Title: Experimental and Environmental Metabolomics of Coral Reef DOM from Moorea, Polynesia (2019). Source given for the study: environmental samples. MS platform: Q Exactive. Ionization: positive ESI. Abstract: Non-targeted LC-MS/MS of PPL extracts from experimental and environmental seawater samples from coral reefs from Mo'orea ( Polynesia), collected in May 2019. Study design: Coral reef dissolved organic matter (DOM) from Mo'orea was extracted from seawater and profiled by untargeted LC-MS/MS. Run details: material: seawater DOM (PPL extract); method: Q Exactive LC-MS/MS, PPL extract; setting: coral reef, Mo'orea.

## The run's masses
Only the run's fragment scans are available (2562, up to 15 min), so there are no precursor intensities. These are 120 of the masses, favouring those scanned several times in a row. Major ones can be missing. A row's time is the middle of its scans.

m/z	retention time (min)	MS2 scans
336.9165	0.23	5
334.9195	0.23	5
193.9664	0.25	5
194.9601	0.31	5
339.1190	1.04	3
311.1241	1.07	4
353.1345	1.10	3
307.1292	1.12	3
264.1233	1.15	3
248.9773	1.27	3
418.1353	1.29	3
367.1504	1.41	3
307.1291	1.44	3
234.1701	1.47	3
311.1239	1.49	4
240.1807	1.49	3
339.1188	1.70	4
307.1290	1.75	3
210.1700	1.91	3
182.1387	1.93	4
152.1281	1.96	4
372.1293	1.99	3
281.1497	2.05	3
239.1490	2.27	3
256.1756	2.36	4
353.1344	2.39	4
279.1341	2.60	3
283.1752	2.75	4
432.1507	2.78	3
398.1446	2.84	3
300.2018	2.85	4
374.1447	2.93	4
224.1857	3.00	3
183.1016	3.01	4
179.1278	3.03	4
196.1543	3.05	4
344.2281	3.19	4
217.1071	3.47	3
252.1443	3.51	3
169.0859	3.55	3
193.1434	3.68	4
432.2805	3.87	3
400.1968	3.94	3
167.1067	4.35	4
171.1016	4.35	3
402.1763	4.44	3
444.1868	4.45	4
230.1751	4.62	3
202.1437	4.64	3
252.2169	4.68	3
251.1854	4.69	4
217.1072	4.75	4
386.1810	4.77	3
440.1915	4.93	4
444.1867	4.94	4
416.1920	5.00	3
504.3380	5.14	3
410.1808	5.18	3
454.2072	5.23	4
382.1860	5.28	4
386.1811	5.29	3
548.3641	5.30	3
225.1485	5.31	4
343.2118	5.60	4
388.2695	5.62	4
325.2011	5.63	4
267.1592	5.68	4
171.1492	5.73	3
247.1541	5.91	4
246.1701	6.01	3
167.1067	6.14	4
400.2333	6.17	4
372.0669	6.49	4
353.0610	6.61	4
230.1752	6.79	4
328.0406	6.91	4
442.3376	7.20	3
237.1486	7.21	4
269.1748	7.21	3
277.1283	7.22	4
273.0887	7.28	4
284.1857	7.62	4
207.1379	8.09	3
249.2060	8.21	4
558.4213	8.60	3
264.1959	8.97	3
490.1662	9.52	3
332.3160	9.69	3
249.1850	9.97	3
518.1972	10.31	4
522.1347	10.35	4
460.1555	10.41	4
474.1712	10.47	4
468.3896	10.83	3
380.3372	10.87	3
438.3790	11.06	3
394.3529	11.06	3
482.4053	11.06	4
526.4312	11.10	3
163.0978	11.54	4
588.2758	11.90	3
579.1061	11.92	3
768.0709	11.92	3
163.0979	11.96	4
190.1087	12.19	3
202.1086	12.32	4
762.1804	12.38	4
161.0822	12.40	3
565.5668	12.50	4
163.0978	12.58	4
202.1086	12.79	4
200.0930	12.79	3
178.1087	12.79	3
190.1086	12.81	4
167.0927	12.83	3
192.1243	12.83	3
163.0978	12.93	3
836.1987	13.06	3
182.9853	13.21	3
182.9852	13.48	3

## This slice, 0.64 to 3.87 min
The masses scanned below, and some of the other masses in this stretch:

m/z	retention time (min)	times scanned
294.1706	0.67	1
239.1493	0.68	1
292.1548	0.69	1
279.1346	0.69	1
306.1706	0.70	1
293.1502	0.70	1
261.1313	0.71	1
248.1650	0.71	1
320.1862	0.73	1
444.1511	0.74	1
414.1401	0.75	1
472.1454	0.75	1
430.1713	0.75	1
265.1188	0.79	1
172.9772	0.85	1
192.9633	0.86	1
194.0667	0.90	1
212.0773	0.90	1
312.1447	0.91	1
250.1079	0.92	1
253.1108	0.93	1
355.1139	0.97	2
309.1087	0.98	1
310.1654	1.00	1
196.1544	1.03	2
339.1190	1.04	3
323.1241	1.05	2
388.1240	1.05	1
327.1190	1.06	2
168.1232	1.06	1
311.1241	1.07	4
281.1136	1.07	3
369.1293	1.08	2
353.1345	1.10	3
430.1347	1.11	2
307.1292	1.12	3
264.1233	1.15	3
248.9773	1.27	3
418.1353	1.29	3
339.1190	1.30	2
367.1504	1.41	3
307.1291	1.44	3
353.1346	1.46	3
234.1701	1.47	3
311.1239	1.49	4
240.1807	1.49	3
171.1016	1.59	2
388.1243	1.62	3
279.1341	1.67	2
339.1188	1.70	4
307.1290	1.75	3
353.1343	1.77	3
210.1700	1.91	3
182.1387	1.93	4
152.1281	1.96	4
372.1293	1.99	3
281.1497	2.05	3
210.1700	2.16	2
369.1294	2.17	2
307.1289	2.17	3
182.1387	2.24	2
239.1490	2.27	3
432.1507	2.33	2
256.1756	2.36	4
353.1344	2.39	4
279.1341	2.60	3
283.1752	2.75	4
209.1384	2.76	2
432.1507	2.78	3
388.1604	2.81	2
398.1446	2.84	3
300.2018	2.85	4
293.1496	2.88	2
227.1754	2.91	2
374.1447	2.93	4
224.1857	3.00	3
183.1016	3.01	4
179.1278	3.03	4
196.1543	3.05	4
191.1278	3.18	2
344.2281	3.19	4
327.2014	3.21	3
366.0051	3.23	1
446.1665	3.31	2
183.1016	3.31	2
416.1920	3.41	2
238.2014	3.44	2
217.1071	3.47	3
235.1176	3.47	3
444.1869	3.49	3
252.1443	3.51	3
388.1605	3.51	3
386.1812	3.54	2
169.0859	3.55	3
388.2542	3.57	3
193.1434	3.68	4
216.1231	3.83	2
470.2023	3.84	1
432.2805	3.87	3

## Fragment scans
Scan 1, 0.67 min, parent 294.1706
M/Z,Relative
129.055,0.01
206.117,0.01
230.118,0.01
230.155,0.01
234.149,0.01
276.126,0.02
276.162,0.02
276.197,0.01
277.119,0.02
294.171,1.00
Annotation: The ion is C16H24NO4+. A better scan would help confirm this.
Annotated peaks:
- 294.171 C16H24NO4+ precursor
- 234.149 C14H20NO2+ loss of C2H4O2
- 230.155 C15H20NO+ loss of CH2O2 + H2O
- 230.118 C14H16NO2+
- 206.117 C12H16NO2+ loss of C4H8O2
- 129.055 C6H9O3+

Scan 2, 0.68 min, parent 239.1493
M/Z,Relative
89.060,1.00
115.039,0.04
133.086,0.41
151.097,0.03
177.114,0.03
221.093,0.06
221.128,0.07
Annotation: [M+H]+ of C10H22O6, probably pentaethylene glycol, OCCOCCOCCOCCOCCO. Likely class: Organooxygen compounds.
Possible structures for C10H22O6 [M+H]+ (probability):
- pentaethylene glycol, OCCOCCOCCOCCOCCO 0.85
- none of these 0.15
Annotated peaks:
- 133.086 C6H13O3+ (piece *CCOCCOCCO)
- 115.039 C5H7O3+
- 89.060 C4H9O2+ (piece *CCOCCO)

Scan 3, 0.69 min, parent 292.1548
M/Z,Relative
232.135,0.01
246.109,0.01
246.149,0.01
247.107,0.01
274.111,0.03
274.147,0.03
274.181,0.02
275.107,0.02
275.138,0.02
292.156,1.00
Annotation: Best ion formula, uncertain: C16H22NO4+.

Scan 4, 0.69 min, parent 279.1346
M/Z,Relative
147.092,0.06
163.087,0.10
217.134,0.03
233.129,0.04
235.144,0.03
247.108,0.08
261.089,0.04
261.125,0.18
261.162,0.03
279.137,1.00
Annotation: Neutral losses: H2O to 261.125, CH4O to 247.108, CH2O2 to 233.129, C5H8O4 to 147.092. Small ions: 147.092 C9H11N2+.

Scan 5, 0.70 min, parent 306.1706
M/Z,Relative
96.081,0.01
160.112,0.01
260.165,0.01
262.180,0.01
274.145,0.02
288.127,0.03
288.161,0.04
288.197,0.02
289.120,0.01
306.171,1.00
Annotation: The ion is C17H24NO4+. A better scan would help confirm this.

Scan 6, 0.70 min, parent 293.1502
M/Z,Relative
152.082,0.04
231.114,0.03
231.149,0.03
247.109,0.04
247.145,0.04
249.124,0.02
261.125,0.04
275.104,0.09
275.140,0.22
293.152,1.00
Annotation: Neutral losses: H2O to 275.140, CH4O to 261.125, CH2O2 to 247.145, C2H6O to 247.109.

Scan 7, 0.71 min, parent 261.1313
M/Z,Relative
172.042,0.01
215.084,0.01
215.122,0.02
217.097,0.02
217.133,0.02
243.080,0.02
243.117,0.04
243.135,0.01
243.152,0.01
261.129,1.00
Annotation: Appears at about the same time as scan 2, and the two masses fit one molecule, C10H22O6, as [M+H]+ there and [M+Na]+ here. Without that clue: No annotation.

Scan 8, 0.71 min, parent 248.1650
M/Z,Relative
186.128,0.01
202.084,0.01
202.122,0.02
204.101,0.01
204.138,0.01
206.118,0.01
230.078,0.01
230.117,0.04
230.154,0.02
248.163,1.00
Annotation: Best ion formula, uncertain: C15H22NO2+.
Annotated peaks:
- 248.163 C15H22NO2+ precursor
- 230.154 C15H20NO+ loss of H2O
- 206.118 C12H16NO2+ loss of C3H6
- 204.138 C13H18NO+ loss of C2H4O
- 204.101 C12H14NO2+ loss of C3H8
- 202.122 C13H16NO+ loss of C2H6O
- 186.128 C13H16N+ loss of C2H6O2

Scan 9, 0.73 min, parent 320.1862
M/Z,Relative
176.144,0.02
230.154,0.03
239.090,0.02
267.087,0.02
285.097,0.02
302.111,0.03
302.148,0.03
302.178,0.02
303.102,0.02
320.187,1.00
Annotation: Best ion formula, uncertain: C18H26NO4+. A better scan would help confirm this.

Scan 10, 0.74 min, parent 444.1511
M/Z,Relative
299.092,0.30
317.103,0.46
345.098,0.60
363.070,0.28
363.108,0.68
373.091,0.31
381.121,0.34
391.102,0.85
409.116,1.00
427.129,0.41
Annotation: C19H26NO11+; most likely C19H22O11 as [M+NH4]+. No structure assigned.
Annotated peaks:
- 391.102 C19H19O9+ loss of 2 H2O + NH3
- 363.108 C18H19O8+
- 345.098 C18H17O7+
- 317.103 C17H17O6+
- 299.092 C17H15O5+

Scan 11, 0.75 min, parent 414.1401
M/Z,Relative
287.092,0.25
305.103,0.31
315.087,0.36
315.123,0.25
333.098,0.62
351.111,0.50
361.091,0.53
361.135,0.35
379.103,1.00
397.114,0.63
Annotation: C18H24NO10+; most likely C18H20O10 as [M+NH4]+. No structure assigned.
Annotated peaks:
- 397.114 C18H21O10+ loss of NH3
- 379.103 C18H19O9+ loss of H2O + NH3
- 333.098 C17H17O7+
- 315.087 C17H15O6+
- 305.103 C16H17O6+
- 287.092 C16H15O5+

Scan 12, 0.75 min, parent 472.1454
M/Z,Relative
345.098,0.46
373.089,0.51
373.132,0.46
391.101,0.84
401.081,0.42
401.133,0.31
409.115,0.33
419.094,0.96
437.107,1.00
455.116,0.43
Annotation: The ion is C20H26NO12+.

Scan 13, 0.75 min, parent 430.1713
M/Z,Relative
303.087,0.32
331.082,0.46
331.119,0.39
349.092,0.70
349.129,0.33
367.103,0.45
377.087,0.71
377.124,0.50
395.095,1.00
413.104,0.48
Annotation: C19H28NO10+; most likely C19H24O10 as [M+NH4]+. No structure assigned.
Annotated peaks:
- 377.124 C19H21O8+ loss of 2 H2O + NH3
- 367.103 C17H19O9+
- 349.129 C18H21O7+
- 349.092 C17H17O8+
- 331.119 C18H19O6+
- 331.082 C17H15O7+
- 303.087 C16H15O6+

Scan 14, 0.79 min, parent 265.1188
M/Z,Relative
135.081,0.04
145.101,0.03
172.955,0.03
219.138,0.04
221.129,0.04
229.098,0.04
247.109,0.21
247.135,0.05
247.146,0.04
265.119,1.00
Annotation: The ion is C13H17N2O4+. A better scan would help confirm this.

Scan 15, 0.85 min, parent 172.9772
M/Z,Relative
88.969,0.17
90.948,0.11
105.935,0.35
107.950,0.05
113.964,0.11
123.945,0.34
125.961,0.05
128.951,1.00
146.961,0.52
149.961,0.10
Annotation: Reads as inorganic or metal-containing ion.

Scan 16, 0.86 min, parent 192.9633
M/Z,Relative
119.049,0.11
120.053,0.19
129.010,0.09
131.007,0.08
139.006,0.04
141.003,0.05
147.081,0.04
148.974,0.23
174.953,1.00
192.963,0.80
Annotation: Neutral losses: H2O to 174.953, CO2 to 148.974.

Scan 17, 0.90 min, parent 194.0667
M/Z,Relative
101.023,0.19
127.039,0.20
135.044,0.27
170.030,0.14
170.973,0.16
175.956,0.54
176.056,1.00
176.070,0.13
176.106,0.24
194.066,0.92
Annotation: C6H12NO6+; most likely C6H11NO6 as [M+H]+. No structure assigned.

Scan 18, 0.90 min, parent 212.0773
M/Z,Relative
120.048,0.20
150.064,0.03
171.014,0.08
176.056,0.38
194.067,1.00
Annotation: Best ion formula, uncertain: C6H14NO7+. This ion alone may not settle the call.
Annotated peaks:
- 194.067 C6H12NO6+ loss of H2O
- 176.056 C6H10NO5+ loss of 2 H2O

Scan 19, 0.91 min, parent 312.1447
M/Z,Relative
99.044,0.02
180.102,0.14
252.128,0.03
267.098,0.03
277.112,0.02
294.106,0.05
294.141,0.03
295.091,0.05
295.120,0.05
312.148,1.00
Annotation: Neutral losses: C5H8O4 to 180.102. Small ions: 99.044 C5H7O2+.

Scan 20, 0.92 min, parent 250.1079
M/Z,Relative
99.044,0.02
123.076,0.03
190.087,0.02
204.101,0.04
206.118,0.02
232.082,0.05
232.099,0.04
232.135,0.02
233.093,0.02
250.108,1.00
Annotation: The ion is C13H16NO4+. A better scan would help confirm this.
Annotated peaks:
- 250.108 C13H16NO4+ precursor
- 206.118 C12H16NO2+ loss of CO2
- 204.101 C12H14NO2+ loss of CH2O2
- 190.087 C11H12NO2+ loss of C2H4O2
- 99.044 C5H7O2+

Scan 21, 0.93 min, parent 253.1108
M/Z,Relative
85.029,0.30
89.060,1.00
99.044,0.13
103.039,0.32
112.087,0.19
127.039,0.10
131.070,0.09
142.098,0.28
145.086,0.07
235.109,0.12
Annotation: Small ions: 145.086 C7H13O3+, 142.098 C6H12N3O+, 131.070 C6H11O3+, 112.087 C5H10N3+, 103.039 C4H7O3+, 89.060 C4H9O2+. Possible markers: 89.060 (polyethylene glycol unit).

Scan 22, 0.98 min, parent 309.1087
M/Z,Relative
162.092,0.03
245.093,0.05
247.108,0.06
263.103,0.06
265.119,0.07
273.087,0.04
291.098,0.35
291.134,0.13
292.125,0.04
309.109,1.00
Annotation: C14H17N2O6+; most likely C14H16N2O6 as [M+H]+. No structure assigned.
Possible structures for C14H16N2O6 [M+H]+ (probability):
- Indicaxanthin, O=C([O-])C1=CC(=CC=[N+]2CCCC2C(=O)O)CC(C(=O)O)N1 0.10
- none of these 0.90
Annotated peaks:
- 309.109 C14H17N2O6+ precursor
- 291.098 C14H15N2O5+ loss of H2O
- 273.087 C14H13N2O4+ loss of 2 H2O
- 263.103 C13H15N2O4+ loss of CH2O2
- 247.108 C13H15N2O3+ loss of CH2O3
- 245.093 C13H13N2O3+ loss of CH2O2 + H2O
- 162.092 C10H12NO+

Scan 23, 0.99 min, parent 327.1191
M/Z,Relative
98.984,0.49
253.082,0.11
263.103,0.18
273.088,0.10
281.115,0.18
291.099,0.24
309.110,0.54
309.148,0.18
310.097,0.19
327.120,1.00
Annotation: The ion is C14H19N2O7+.

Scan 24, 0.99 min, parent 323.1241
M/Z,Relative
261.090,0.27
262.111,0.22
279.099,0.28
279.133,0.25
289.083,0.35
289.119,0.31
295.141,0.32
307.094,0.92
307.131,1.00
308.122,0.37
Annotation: The ion is C15H19N2O6+. A better scan would help confirm this.

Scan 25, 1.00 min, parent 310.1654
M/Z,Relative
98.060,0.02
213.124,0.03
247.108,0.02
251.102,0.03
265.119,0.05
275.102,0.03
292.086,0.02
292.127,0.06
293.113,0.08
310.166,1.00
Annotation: The ion is C16H24NO5+. This ion alone may not settle the call.

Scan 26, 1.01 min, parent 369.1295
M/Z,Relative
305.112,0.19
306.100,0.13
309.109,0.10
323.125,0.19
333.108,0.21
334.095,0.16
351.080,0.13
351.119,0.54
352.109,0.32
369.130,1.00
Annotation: The ion is C16H21N2O8+. A better scan would help confirm this.
Annotated peaks:
- 369.130 C16H21N2O8+ precursor
- 351.119 C16H19N2O7+ loss of H2O
- 333.108 C16H17N2O6+ loss of 2 H2O
- 309.109 C14H17N2O6+ loss of C2H4O2
- 305.112 C15H17N2O5+ loss of CH2O2 + H2O

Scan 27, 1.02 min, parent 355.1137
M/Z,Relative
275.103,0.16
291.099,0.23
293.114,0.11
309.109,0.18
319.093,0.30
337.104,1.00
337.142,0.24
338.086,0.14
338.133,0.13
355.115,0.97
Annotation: C15H19N2O8+; most likely C15H18N2O8 as [M+H]+. No structure assigned.
Annotated peaks:
- 355.115 C15H19N2O8+ precursor
- 338.086 C15H16NO8+ loss of NH3
- 337.104 C15H17N2O7+ loss of H2O
- 319.093 C15H15N2O6+ loss of 2 H2O
- 293.114 C14H17N2O5+ loss of CH2O3
- 291.099 C14H15N2O5+ loss of CH2O2 + H2O
- 275.103 C14H15N2O4+ loss of CH4O4

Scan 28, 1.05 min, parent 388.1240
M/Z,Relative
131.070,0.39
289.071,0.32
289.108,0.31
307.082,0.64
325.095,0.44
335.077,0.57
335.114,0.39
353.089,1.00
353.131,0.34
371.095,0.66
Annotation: C16H22NO10+; most likely C16H18O10 as [M+NH4]+. No structure assigned.

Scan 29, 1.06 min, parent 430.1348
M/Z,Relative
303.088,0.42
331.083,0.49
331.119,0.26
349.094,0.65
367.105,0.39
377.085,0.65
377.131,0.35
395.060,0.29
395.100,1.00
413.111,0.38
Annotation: The ion is C18H24NO11+.

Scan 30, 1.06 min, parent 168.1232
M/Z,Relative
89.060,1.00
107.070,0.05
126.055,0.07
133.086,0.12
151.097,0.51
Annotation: [M+NH4]+ of C6H14O4, probably Triethylene glycol, OCCOCCOCCO. Likely class: Organooxygen compounds.
Possible structures for C6H14O4 [M+NH4]+ (probability):
- Triethylene glycol, OCCOCCOCCO 0.81
- none of these 0.19
Annotated peaks:
- 151.097 C6H15O4+ loss of NH3
- 133.086 C6H13O3+ loss of H2O + NH3
- 107.070 C4H11O3+ (piece *OCCOCCO)
- 89.060 C4H9O2+ (piece *CCOCCO)

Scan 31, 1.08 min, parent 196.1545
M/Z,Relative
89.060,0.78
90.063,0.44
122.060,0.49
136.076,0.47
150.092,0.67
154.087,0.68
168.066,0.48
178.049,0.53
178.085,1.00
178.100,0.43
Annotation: Best ion formula, uncertain: C8H22NO4+. A better scan would help confirm this.

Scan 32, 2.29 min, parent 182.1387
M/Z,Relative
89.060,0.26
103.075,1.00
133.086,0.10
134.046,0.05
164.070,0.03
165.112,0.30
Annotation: [M+NH4]+ of C7H16O4, probably Triethylene glycol monomethyl ether, COCCOCCOCCO. Likely class: Organooxygen compounds.
Possible structures for C7H16O4 [M+NH4]+ (probability):
- Triethylene glycol monomethyl ether, COCCOCCOCCO 0.80
- none of these 0.20
Annotated peaks:
- 165.112 C7H17O4+ loss of NH3
- 133.086 C6H13O3+
- 103.075 C5H11O2+ (piece *CCOCCOC)
- 89.060 C4H9O2+

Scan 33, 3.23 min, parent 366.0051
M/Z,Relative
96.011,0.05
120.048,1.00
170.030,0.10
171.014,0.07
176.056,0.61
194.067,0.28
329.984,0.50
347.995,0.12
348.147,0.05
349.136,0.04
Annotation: Neutral losses: H2O to 347.995, 2 H2O to 329.984.

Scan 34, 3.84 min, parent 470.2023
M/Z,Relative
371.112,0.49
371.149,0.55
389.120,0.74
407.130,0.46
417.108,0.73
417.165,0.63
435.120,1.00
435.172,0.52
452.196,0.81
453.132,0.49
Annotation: C22H32NO10+; most likely C22H28O10 as [M+NH4]+. No structure assigned.

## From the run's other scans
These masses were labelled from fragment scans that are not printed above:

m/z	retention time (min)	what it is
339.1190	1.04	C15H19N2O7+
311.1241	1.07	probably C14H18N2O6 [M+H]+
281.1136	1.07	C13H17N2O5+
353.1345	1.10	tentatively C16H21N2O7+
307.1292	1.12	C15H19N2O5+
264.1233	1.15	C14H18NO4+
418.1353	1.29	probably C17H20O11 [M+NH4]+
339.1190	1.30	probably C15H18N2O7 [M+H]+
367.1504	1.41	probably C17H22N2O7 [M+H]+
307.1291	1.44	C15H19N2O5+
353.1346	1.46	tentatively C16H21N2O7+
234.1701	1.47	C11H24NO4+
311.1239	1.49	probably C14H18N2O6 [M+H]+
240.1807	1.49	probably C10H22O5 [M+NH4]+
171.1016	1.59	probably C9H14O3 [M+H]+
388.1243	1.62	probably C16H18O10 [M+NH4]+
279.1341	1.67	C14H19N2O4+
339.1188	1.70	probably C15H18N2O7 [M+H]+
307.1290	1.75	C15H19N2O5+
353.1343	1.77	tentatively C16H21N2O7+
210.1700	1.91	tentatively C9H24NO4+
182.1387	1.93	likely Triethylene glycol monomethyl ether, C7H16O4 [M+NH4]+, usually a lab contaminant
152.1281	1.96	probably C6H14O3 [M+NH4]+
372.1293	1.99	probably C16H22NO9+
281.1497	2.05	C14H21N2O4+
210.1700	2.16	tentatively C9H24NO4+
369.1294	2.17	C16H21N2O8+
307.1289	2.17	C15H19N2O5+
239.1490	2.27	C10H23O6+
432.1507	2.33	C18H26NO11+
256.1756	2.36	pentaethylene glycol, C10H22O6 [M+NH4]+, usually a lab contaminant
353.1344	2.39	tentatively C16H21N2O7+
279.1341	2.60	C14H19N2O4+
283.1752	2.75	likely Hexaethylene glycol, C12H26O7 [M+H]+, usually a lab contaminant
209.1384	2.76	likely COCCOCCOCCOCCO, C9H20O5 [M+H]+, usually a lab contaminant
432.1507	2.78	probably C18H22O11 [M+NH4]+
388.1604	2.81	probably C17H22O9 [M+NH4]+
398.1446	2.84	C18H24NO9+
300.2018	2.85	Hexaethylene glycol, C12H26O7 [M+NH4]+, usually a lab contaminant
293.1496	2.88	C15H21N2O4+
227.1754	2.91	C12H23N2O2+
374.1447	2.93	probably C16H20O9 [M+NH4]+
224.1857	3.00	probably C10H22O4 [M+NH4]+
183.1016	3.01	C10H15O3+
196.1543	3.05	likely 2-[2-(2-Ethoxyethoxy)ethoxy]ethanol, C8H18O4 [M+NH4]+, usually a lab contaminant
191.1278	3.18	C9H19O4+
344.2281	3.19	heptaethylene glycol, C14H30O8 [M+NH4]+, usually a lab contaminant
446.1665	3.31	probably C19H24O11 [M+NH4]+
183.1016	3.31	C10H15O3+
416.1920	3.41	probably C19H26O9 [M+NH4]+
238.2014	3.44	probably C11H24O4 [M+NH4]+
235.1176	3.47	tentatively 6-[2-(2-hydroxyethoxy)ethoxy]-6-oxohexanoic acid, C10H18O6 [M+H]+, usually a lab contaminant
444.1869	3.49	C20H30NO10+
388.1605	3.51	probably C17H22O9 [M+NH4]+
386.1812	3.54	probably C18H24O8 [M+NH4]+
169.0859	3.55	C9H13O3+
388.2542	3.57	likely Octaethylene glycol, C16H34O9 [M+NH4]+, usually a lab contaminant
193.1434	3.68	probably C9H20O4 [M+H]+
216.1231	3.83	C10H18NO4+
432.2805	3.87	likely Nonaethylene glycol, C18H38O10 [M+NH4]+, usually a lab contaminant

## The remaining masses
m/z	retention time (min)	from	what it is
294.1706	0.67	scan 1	probably C16H24NO4+
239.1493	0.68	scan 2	likely pentaethylene glycol, C10H22O6 [M+H]+, usually a lab contaminant
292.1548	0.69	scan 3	tentatively C16H22NO4+
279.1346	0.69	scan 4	unknown
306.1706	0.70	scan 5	probably C17H24NO4+
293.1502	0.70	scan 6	unknown
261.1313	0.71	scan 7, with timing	probably [M+Na]+ of the molecule that gives 239.1493 (likely pentaethylene glycol), usually a lab contaminant
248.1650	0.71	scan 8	tentatively C15H22NO2+
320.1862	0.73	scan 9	tentatively C18H26NO4+
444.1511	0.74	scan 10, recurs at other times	probably C19H22O11 [M+NH4]+ (perhaps background, or a peak's tail)
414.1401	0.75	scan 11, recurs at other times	probably C18H20O10 [M+NH4]+ (perhaps background, or a peak's tail)
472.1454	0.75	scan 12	probably C20H26NO12+
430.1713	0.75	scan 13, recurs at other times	probably C19H24O10 [M+NH4]+ (perhaps background, or a peak's tail)
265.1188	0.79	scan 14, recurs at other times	probably C13H17N2O4+ (perhaps background, or a peak's tail)
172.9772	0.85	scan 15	probably an inorganic or metal-containing ion
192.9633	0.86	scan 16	unknown
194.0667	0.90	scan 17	probably C6H11NO6 [M+H]+
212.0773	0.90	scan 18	tentatively C6H14NO7+
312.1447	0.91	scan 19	unknown
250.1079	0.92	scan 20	probably C13H16NO4+
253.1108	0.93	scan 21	unknown
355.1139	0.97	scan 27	probably C15H18N2O8 [M+H]+
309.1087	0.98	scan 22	probably C14H16N2O6 [M+H]+
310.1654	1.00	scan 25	probably C16H24NO5+
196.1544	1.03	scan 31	tentatively C8H22NO4+
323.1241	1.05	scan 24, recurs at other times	probably C15H19N2O6+ (perhaps background, or a peak's tail)
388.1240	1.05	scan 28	probably C16H18O10 [M+NH4]+
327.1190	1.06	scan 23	probably C14H19N2O7+
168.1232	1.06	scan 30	likely Triethylene glycol, C6H14O4 [M+NH4]+, usually a lab contaminant
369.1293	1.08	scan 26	probably C16H21N2O8+
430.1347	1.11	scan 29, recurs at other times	probably C18H24NO11+ (perhaps background, or a peak's tail)
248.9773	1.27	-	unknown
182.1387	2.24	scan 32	likely Triethylene glycol monomethyl ether, C7H16O4 [M+NH4]+, usually a lab contaminant
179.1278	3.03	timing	probably [M+H]+ of the molecule that gives 196.1543 (likely 2-[2-(2-Ethoxyethoxy)ethoxy]ethanol), usually a lab contaminant
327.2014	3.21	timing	probably [M+H]+ of the molecule that gives 344.2281 (heptaethylene glycol), usually a lab contaminant
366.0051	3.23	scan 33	unknown
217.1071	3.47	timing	probably [M+H-H2O]+ of the molecule that gives 235.1176 (C10H18O6), usually a lab contaminant
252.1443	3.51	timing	probably [M+NH4]+ of the molecule that gives 235.1176 (C10H18O6), usually a lab contaminant
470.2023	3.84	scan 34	probably C22H28O10 [M+NH4]+

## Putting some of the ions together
- At 0.68 min, 2 masses probably come from one molecule, likely pentaethylene glycol (C10H22O6), usually a lab contaminant: 239.1493 [M+H]+ and 261.1313 [M+Na]+.
- At 3.05 min, 2 masses probably come from one molecule, likely 2-[2-(2-Ethoxyethoxy)ethoxy]ethanol (C8H18O4), usually a lab contaminant: 196.1543 [M+NH4]+ and 179.1278 [M+H]+.
- At 3.19 min, 2 masses probably come from one molecule, heptaethylene glycol (C14H30O8), usually a lab contaminant: 344.2281 [M+NH4]+ and 327.2014 [M+H]+.
- At 3.47 min, 3 masses probably come from one molecule, tentatively 6-[2-(2-hydroxyethoxy)ethoxy]-6-oxohexanoic acid (C10H18O6), usually a lab contaminant: 235.1176 [M+H]+, 252.1443 [M+NH4]+ and 217.1071 [M+H-H2O]+.